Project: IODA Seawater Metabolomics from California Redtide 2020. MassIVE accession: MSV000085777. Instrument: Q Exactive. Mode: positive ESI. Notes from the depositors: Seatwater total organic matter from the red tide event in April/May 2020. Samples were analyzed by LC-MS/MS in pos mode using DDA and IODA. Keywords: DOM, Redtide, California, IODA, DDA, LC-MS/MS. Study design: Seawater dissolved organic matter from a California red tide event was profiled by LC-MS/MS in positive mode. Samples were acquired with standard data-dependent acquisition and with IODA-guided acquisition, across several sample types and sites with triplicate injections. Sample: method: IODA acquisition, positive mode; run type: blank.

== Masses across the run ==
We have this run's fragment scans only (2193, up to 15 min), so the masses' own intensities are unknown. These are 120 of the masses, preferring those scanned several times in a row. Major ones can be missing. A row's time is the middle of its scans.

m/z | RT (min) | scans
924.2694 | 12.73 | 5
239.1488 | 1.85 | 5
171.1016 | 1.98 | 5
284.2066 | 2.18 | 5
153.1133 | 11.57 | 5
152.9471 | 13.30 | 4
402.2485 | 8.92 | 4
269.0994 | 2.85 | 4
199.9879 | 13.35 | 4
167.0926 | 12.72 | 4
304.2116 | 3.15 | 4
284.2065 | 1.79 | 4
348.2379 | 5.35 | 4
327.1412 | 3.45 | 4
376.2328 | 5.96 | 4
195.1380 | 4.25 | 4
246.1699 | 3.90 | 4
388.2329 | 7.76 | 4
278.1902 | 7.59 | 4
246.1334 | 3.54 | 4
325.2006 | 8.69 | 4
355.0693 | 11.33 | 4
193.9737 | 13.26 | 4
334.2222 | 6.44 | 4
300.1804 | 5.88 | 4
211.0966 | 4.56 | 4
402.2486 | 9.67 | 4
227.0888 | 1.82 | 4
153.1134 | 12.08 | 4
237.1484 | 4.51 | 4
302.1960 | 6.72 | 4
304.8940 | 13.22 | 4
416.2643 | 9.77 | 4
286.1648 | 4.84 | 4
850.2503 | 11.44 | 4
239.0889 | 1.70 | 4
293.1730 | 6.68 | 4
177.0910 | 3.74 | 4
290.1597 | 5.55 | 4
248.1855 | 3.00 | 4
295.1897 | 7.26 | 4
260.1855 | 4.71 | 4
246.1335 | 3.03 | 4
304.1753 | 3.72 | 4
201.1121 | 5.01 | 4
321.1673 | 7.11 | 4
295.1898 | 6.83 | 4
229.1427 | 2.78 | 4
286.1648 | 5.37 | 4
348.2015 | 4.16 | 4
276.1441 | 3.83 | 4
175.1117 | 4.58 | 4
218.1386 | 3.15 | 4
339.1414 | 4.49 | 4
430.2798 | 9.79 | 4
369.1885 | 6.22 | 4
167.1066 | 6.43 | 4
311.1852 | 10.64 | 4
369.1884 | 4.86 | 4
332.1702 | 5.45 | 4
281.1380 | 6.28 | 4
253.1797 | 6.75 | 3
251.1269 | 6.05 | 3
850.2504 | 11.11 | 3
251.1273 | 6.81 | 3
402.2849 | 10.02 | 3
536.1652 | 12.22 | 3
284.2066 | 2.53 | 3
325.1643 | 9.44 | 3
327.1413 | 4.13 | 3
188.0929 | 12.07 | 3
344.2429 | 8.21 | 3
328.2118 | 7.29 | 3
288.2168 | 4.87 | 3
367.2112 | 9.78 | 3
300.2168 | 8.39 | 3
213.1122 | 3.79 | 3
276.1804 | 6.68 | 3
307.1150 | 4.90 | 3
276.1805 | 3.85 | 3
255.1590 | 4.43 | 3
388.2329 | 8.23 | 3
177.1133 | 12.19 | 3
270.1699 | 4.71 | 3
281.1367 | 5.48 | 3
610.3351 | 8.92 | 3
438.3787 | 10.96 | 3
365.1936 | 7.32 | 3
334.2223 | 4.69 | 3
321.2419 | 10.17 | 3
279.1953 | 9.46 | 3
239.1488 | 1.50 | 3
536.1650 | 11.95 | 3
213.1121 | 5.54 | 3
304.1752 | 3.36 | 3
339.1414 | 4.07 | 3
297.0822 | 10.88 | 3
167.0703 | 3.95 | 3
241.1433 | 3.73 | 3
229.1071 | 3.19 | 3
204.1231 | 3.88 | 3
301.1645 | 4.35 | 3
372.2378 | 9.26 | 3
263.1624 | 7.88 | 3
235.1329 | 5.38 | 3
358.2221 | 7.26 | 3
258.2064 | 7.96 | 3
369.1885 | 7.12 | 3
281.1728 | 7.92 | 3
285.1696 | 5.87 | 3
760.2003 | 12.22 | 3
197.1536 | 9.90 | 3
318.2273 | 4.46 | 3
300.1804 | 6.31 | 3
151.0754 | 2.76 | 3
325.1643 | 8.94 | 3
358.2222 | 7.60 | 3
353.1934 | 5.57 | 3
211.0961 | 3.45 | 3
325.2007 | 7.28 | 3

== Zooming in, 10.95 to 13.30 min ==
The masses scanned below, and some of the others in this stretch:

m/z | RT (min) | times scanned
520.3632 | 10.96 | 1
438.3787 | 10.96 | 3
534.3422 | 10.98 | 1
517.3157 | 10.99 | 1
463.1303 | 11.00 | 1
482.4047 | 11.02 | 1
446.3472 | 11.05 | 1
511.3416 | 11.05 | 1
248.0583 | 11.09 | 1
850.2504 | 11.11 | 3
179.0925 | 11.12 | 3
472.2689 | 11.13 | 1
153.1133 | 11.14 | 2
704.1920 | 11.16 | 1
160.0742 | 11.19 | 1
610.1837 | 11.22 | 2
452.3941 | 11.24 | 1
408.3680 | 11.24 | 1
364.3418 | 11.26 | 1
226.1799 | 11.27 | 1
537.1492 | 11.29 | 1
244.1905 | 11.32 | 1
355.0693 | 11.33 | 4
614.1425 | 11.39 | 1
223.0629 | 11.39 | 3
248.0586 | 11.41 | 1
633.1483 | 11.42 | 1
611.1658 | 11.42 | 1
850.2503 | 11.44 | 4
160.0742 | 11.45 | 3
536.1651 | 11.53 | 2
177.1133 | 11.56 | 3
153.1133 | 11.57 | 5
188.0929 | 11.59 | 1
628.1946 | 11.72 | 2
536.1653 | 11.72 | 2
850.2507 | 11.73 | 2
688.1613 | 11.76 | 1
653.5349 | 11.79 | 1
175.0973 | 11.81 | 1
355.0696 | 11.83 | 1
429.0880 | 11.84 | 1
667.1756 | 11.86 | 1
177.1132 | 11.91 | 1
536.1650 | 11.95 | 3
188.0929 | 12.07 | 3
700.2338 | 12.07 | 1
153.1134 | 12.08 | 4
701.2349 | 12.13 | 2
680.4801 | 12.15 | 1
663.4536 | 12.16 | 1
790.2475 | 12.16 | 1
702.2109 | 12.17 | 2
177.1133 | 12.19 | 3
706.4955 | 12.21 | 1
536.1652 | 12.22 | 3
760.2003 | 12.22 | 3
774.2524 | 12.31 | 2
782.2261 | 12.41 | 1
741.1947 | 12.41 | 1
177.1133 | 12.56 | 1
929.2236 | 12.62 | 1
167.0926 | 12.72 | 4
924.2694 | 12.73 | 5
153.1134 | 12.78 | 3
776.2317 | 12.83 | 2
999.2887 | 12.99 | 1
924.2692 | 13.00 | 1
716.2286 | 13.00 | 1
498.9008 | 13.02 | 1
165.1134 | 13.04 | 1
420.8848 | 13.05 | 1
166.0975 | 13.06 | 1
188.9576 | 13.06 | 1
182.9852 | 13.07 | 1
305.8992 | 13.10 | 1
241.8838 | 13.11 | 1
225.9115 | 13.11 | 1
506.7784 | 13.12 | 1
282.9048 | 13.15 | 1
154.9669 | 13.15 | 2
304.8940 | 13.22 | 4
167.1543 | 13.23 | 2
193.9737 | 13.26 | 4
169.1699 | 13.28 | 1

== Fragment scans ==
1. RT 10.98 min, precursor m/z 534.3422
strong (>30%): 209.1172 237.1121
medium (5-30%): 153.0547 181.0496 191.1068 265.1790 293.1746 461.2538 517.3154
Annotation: C30H48NO7+; most likely C30H44O7 as [M+NH4]+. No structure assigned. Estimated probability 0.93.
Peaks: m/z 517.3154 C30H45O7+ (loss of NH3) | m/z 461.2538 C26H37O7+ (loss of C4H11N) | m/z 293.1746 C17H25O4+ | m/z 265.1790 C16H25O3+ | m/z 237.1121 C13H17O4+ | m/z 209.1172 C12H17O3+ | m/z 191.1068 C12H15O2+ | m/z 181.0496 C9H9O4+ | m/z 153.0547 C8H9O3+

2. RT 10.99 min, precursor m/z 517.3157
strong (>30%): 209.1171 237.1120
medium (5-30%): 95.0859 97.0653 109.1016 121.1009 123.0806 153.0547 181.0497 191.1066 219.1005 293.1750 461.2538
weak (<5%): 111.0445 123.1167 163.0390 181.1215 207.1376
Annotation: Appears at about the same time as scan 1, and the two masses fit one molecule, C30H44O7, as [M+NH4]+ there and [M+H]+ here. So this ion is probably C30H45O7+.
Peaks: m/z 461.2538 C26H37O7+ (loss of C4H8) | m/z 293.1750 C17H25O4+ | m/z 237.1120 C13H17O4+ | m/z 209.1171 C12H17O3+ | m/z 207.1376 C13H19O2+ | m/z 191.1066 C12H15O2+ | m/z 181.0497 C9H9O4+ | m/z 163.0390 C9H7O3+ | m/z 153.0547 C8H9O3+ | m/z 123.1167 C9H15+ | m/z 111.0445 C6H7O2+ | m/z 109.1016 C8H13+ | m/z 97.0653 C6H9O+ | m/z 95.0859 C7H11+

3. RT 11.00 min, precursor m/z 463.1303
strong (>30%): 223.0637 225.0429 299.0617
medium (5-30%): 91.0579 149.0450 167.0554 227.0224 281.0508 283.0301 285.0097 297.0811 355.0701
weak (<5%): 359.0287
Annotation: Level 2: C23H25F3N2O5S | [M+H-2H2O]+ | CC1CN(c2ccc(OC(F)(F)F)cc2)CC(C)N1S(=O)(=O)c1cccc2c1CC(C(=O)O)C2.
Peaks: m/z 359.0287 C17H9F2N2O3S+ | m/z 91.0579 C4H11S+

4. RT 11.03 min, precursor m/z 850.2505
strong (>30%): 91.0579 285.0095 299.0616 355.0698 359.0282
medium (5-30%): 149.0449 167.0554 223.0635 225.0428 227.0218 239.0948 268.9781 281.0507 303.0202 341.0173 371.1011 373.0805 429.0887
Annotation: Reads as siloxane background ion. Estimated probability 0.95.

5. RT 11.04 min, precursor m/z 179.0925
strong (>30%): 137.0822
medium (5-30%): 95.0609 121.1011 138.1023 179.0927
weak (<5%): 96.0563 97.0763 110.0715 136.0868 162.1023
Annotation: C8H11N4O+; most likely C8H10N4O as [M+H]+. No structure assigned. Estimated probability 0.81.
Peaks: m/z 179.0927 C8H11N4O+ precursor | m/z 137.0822 C6H9N4+ (loss of C2H2O) | m/z 136.0868 C7H10N3+ (loss of HNCO) | m/z 110.0715 C5H8N3+ (loss of C3H3NO) | m/z 97.0763 C5H9N2+ (loss of C3H2N2O) | m/z 96.0563 C4H6N3+ (loss of C4H5NO) | m/z 95.0609 C5H7N2+ (loss of C3H4N2O)

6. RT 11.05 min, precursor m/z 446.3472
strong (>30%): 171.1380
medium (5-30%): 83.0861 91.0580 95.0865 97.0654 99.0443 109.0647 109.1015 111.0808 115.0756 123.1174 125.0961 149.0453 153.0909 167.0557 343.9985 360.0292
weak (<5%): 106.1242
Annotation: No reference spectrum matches. Ranked ion formulas (unconfirmed): C24H48NO6+, score 0.43. Small ions: 123.1174 C9H15+, 109.1015 C8H13+, 97.0654 C6H9O+, 95.0865 C7H11+, 83.0861 C6H11+.

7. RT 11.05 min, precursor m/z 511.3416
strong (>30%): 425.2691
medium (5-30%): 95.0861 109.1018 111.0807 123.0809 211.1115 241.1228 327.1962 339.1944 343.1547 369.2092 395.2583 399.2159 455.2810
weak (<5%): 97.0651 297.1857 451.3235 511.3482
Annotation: The ion is C32H47O5+. Estimated probability 0.96.
Peaks: m/z 511.3482 C32H47O5+ precursor | m/z 455.2810 C28H39O5+ (loss of C4H8) | m/z 451.3235 C30H43O3+ (loss of C2H4O2) | m/z 425.2691 C27H37O4+ (loss of C5H10O) | m/z 399.2159 C24H31O5+ | m/z 395.2583 C26H35O3+ | m/z 369.2092 C23H29O4+ | m/z 343.1547 C20H23O5+ | m/z 339.1944 C22H27O3+ | m/z 327.1962 C21H27O3+ | m/z 297.1857 C20H25O2+ | m/z 241.1228 C16H17O2+ | m/z 211.1115 C15H15O+ | m/z 111.0807 C7H11O+ | m/z 109.1018 C8H13+ | m/z 97.0651 C6H9O+ | m/z 95.0861 C7H11+

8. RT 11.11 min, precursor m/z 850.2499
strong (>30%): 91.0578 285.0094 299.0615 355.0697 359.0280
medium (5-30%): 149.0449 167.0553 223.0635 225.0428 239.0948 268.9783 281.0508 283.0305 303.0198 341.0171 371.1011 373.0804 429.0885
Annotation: Reads as siloxane background ion. Estimated probability 0.95.

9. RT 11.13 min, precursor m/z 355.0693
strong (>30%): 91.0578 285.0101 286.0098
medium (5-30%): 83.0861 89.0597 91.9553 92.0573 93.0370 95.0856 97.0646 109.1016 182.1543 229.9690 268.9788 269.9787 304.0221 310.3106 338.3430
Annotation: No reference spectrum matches. No confident formula. Small ions: 109.1016 C8H13+, 95.0856 C7H11+, 89.0597 C4H9O2+, 83.0861 C6H11+.

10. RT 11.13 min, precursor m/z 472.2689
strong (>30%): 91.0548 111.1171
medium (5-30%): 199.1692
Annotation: Tentatively CC(C)C(=O)OCC(C)(C)C(OC(=O)c1ccccc1C(=O)OCc1ccccc1)C(C)C or a related isomer (C27H34O6, [M+NH4]+). Estimated probability 0.55. Class: Benzene and substituted derivatives.
Peaks: m/z 199.1692 C12H23O2+ | m/z 111.1171 C8H15+ | m/z 91.0548 C7H7+

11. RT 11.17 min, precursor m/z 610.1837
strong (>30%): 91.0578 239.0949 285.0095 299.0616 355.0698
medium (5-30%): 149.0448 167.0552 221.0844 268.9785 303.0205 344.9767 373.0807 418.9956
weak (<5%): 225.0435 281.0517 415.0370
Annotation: Reads as siloxane background ion. Estimated probability 0.95.

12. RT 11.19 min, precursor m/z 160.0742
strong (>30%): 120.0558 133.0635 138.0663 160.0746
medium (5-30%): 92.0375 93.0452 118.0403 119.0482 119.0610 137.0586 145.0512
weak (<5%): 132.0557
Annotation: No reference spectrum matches. No confident formula. Mass differences fit HCN to 133.0635. Small ions: 119.0610 C7H7N2+, 93.0452 C5H5N2+.

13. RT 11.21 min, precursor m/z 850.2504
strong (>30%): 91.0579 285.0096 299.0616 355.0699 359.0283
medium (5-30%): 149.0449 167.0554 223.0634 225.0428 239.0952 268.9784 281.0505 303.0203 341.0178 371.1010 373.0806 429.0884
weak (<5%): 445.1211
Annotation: Reads as siloxane background ion. Estimated probability 0.95.

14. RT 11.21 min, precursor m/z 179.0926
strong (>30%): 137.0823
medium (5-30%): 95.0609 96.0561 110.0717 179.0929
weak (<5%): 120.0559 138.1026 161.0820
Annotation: C8H11N4O+; most likely C8H10N4O as [M+H]+. No structure assigned. Estimated probability 0.82.
Peaks: m/z 179.0929 C8H11N4O+ precursor | m/z 161.0820 C8H9N4+ (loss of H2O) | m/z 137.0823 C6H9N4+ (loss of C2H2O) | m/z 120.0559 C6H6N3+ (loss of C2H5NO) | m/z 110.0717 C5H8N3+ (loss of C3H3NO) | m/z 96.0561 C4H6N3+ (loss of C4H5NO) | m/z 95.0609 C5H7N2+ (loss of C3H4N2O)
Possible structures for C8H10N4O [M+H]+ (probability): 11% N-[(Z)-1-pyrazin-2-ylethylideneamino]acetamide, CC(=O)NN=C(C)c1cnccn1 | 89% not listed

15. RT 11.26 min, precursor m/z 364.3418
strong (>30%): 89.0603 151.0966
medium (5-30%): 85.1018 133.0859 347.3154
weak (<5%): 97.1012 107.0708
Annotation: Tentatively 2-[2-(2-tetradecoxyethoxy)ethoxy]ethanol, CCCCCCCCCCCCCCOCCOCCOCCO or a related isomer (C20H42O4, [M+NH4]+). Estimated probability 0.61. Class: Organooxygen compounds.
Peaks: m/z 347.3154 C20H43O4+ (loss of NH3) | m/z 151.0966 C6H15O4+ | m/z 107.0708 C4H11O3+ | m/z 97.1012 C7H13+ | m/z 85.1018 C6H13+

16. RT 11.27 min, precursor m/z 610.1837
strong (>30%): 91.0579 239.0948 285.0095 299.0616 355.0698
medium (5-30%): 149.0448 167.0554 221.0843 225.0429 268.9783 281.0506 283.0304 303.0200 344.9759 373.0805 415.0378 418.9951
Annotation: Reads as siloxane background ion. Estimated probability 0.95.

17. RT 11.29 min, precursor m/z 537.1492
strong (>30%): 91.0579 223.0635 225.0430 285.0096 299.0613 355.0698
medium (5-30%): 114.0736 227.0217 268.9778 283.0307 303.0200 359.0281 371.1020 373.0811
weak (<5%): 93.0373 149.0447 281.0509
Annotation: Reads as siloxane background ion. Estimated probability 0.95.

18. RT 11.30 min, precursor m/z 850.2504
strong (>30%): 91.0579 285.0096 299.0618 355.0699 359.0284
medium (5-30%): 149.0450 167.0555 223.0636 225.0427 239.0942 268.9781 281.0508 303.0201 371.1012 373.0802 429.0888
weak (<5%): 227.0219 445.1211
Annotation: Reads as siloxane background ion. Estimated probability 0.95.

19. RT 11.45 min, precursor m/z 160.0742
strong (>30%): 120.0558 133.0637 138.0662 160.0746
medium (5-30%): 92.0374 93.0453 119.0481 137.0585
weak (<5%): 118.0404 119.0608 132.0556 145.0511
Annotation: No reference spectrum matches. No confident formula. Mass differences fit HCN to 133.0637.

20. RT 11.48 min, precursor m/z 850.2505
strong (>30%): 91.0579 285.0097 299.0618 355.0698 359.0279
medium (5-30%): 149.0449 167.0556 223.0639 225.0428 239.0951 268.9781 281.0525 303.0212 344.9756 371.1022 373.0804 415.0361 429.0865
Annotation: Reads as siloxane background ion. Estimated probability 0.95.

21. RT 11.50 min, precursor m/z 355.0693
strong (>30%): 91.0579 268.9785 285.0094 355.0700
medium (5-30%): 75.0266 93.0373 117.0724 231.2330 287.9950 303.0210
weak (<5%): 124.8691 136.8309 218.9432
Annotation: Reads as siloxane background ion. Estimated probability 0.95.

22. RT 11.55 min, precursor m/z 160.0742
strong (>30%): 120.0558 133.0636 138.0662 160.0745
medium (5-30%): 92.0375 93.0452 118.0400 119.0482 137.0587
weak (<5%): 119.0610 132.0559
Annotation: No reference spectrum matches. No confident formula. Mass differences fit HCN to 133.0636. Small ions: 118.0400 C6H4N3+, 93.0452 C5H5N2+.

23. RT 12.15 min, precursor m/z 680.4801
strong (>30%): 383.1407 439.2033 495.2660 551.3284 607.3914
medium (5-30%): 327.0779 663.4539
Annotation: Likely Tris(2,4-di-tert-butylphenyl)phosphate, CC(C)(C)c1ccc(OP(=O)(Oc2ccc(C(C)(C)C)cc2C(C)(C)C)Oc2ccc(C(C)(C)C)cc2C(C)(C)C)c(C(C)(C)C)c1 (C42H63O4P, [M+NH4]+). Estimated probability 0.84. Class: Organic phosphoric acids and derivatives.
Peaks: m/z 663.4539 C42H64O4P+ (loss of NH3) | m/z 607.3914 C38H56O4P+ (loss of C4H11N) | m/z 551.3284 C34H48O4P+ | m/z 495.2660 C30H40O4P+ | m/z 439.2033 C26H32O4P+ | m/z 383.1407 C22H24O4P+ | m/z 327.0779 C18H16O4P+
Possible structures for C42H63O4P [M+NH4]+ (probability): 84% Tris(2,4-di-tert-butylphenyl)phosphate, CC(C)(C)c1ccc(OP(=O)(Oc2ccc(C(C)(C)C)cc2C(C)(C)C)Oc2ccc(C(C)(C)C)cc2C(C)(C)C)c(C(C)(C)C)c1 | 16% not listed

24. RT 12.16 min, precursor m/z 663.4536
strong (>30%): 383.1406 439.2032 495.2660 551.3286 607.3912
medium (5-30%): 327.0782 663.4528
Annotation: Comes out with scan 23, and the two masses fit one molecule, C42H63O4P, as [M+NH4]+ there and [M+H]+ here. Neutral formula C42H63O4P ([M+H]+); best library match Tris(2,4-di-tert-butylphenyl)phosphate, SMILES CC(C)(C)c1ccc(OP(=O)(Oc2ccc(C(C)(C)C)cc2C(C)(C)C)Oc2ccc(C(C)(C)C)cc2C(C)(C)C)c(C(C)(C)C)c1.
Peaks: m/z 663.4528 C42H64O4P+ precursor | m/z 607.3912 C38H56O4P+ (loss of C4H8) | m/z 551.3286 C34H48O4P+ | m/z 495.2660 C30H40O4P+ | m/z 439.2032 C26H32O4P+ | m/z 383.1406 C22H24O4P+

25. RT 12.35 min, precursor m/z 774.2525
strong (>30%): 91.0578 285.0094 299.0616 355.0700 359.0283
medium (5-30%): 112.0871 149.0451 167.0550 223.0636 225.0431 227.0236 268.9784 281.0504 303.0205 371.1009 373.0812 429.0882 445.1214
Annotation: Reads as siloxane background ion. Estimated probability 0.95.

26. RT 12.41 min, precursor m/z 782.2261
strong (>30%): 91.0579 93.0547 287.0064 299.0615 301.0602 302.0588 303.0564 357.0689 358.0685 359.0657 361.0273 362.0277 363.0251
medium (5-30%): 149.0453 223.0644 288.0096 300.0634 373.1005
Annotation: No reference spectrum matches. No confident formula. Small ions: 93.0547 C3H9O3+.

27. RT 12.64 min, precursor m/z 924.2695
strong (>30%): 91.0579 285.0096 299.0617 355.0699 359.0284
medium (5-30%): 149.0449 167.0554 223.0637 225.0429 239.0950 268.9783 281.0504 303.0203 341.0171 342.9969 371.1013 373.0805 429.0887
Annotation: Reads as siloxane background ion. Estimated probability 0.95.

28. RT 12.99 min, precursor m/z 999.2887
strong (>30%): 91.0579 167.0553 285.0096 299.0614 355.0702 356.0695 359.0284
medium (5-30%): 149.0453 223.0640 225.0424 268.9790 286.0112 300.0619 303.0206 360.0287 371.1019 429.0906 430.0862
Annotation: Reads as siloxane background ion. Estimated probability 0.95.

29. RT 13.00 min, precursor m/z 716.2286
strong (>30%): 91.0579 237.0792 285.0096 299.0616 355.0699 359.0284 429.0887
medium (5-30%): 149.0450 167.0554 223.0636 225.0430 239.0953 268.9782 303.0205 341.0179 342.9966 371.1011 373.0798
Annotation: Reads as siloxane background ion. Estimated probability 0.95.

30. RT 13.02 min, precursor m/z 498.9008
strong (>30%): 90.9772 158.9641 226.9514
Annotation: Reads as salt cluster ion. Estimated probability 0.96.

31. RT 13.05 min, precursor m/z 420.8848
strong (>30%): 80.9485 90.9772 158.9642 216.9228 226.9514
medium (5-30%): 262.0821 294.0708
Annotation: Reads as inorganic or metal-containing ion. Estimated probability 0.80.

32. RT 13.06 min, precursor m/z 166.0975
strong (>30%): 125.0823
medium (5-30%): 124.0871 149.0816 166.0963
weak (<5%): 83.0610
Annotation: C8H12N3O+; most likely C8H11N3O as [M+H]+. No structure assigned.

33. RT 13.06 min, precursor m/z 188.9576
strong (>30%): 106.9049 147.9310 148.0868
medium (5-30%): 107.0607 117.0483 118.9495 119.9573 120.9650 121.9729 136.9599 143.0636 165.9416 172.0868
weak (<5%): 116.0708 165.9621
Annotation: Reads as inorganic or metal-containing ion. This scan alone may not settle the call. Estimated probability 0.78.

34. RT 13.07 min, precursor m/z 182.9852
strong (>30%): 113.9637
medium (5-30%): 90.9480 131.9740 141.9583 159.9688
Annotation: Reads as inorganic or metal-containing ion. Estimated probability 0.80.

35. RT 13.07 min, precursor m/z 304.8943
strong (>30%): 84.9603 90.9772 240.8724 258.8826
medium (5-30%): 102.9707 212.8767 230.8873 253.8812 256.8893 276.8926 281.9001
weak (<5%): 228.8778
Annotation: Reads as inorganic or metal-containing ion. Estimated probability 0.80.

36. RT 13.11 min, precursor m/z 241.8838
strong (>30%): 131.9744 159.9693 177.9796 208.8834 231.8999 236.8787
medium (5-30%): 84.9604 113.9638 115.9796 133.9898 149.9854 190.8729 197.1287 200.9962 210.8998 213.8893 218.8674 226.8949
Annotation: Reads as inorganic or metal-containing ion. Estimated probability 0.80.

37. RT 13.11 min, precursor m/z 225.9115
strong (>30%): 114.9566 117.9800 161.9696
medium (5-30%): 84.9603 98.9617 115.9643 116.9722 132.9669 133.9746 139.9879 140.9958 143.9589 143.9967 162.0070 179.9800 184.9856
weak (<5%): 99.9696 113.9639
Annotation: Reads as inorganic or metal-containing ion. Estimated probability 0.80.

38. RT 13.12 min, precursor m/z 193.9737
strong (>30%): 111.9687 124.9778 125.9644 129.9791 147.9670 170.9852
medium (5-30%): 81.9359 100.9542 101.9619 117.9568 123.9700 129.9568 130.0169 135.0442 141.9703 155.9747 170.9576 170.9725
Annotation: Reads as inorganic or metal-containing ion. Estimated probability 0.80.

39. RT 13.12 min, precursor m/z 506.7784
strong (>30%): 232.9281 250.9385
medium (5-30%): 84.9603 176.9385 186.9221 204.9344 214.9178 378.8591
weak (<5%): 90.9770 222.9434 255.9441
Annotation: Reads as inorganic or metal-containing ion. Estimated probability 0.80.

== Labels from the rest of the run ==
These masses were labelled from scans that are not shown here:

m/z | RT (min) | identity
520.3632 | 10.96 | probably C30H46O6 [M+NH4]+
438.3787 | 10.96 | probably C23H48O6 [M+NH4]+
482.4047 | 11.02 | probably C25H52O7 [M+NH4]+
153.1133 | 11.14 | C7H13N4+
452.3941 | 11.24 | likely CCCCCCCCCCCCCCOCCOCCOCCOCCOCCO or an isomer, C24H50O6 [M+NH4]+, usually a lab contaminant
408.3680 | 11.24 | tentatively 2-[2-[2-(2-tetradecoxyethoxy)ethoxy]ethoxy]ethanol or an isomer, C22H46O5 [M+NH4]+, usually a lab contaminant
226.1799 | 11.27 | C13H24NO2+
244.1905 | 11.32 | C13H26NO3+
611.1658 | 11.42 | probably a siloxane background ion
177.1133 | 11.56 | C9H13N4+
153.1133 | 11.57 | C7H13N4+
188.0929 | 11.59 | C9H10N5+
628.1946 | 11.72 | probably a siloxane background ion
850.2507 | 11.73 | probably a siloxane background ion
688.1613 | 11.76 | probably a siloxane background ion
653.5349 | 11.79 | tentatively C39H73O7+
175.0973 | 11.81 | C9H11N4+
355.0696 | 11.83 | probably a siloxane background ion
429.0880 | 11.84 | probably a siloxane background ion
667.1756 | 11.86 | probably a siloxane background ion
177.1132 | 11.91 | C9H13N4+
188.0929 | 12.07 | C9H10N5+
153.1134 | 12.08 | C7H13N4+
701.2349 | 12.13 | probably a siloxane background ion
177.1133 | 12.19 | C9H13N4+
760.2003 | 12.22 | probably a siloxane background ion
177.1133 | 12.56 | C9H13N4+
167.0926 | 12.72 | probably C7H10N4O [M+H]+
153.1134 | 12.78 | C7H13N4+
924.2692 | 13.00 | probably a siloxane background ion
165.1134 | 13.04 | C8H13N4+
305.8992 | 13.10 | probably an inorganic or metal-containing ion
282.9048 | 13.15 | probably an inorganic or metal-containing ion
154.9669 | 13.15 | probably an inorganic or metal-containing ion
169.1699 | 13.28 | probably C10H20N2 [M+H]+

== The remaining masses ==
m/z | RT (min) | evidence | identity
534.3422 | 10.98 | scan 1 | probably C30H44O7 [M+NH4]+
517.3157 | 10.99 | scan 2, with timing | probably [M+H]+ of the molecule that gives 534.3422 (C30H44O7)
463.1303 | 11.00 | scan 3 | putatively CC1CN(c2ccc(OC(F)(F)F)cc2)CC(C)N1S(=O)(=O)c1cccc2c1CC(C(=O)O)C2, C23H25F3N2O5S [M+H-2H2O]+
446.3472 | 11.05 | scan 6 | unknown
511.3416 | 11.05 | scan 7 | C32H47O5+
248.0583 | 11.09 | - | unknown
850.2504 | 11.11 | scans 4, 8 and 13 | probably a siloxane background ion
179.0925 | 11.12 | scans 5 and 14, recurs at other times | probably C8H10N4O [M+H]+ (perhaps background, or a peak's tail)
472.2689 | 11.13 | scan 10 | tentatively CC(C)C(=O)OCC(C)(C)C(OC(=O)c1ccccc1C(=O)OCc1ccccc1)C(C)C or an isomer, C27H34O6 [M+NH4]+, usually a lab contaminant
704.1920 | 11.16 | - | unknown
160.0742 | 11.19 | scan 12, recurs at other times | unknown (perhaps background, or a peak's tail)
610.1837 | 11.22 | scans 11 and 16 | probably a siloxane background ion
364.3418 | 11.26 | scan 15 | tentatively 2-[2-(2-tetradecoxyethoxy)ethoxy]ethanol or an isomer, C20H42O4 [M+NH4]+, usually a lab contaminant
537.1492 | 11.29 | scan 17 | probably a siloxane background ion
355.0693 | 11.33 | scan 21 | probably a siloxane background ion
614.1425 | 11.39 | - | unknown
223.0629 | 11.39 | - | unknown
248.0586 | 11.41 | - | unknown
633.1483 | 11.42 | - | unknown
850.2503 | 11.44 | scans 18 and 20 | probably a siloxane background ion
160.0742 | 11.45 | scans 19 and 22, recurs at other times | unknown (perhaps background, or a peak's tail)
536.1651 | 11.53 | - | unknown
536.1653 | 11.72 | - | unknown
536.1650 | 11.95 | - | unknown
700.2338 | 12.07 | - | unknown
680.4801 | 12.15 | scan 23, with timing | probably [M+NH4]+ of the molecule that gives 663.4536 (putatively Tris(2,4-di-tert-butylphenyl)phosphate), usually a lab contaminant
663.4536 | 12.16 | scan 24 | putatively Tris(2,4-di-tert-butylphenyl)phosphate, C42H63O4P [M+H]+, usually a lab contaminant
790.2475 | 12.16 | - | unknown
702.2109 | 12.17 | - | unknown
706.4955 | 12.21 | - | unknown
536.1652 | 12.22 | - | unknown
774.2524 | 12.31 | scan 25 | probably a siloxane background ion
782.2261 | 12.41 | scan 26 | unknown
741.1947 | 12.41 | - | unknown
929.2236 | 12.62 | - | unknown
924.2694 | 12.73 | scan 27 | probably a siloxane background ion
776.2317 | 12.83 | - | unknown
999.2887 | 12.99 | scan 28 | probably a siloxane background ion
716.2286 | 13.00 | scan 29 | probably a siloxane background ion
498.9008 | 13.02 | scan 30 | probably a salt cluster ion
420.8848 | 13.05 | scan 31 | probably an inorganic or metal-containing ion
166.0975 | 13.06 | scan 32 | probably C8H11N3O [M+H]+
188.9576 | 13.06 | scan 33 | probably an inorganic or metal-containing ion
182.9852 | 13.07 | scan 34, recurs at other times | probably an inorganic or metal-containing ion (perhaps background, or a peak's tail)
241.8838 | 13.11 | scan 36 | probably an inorganic or metal-containing ion
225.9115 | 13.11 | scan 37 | probably an inorganic or metal-containing ion
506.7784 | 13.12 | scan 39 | probably an inorganic or metal-containing ion
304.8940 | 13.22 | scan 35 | probably an inorganic or metal-containing ion
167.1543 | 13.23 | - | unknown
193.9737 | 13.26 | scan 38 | probably an inorganic or metal-containing ion

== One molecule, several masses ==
- At 10.98 min, 2 masses probably come from one molecule, C30H44O7: 534.3422 [M+NH4]+ and 517.3157 [M+H]+.
- At 12.16 min, 2 masses probably come from one molecule, putatively Tris(2,4-di-tert-butylphenyl)phosphate (C42H63O4P), usually a lab contaminant: 663.4536 [M+H]+ and 680.4801 [M+NH4]+.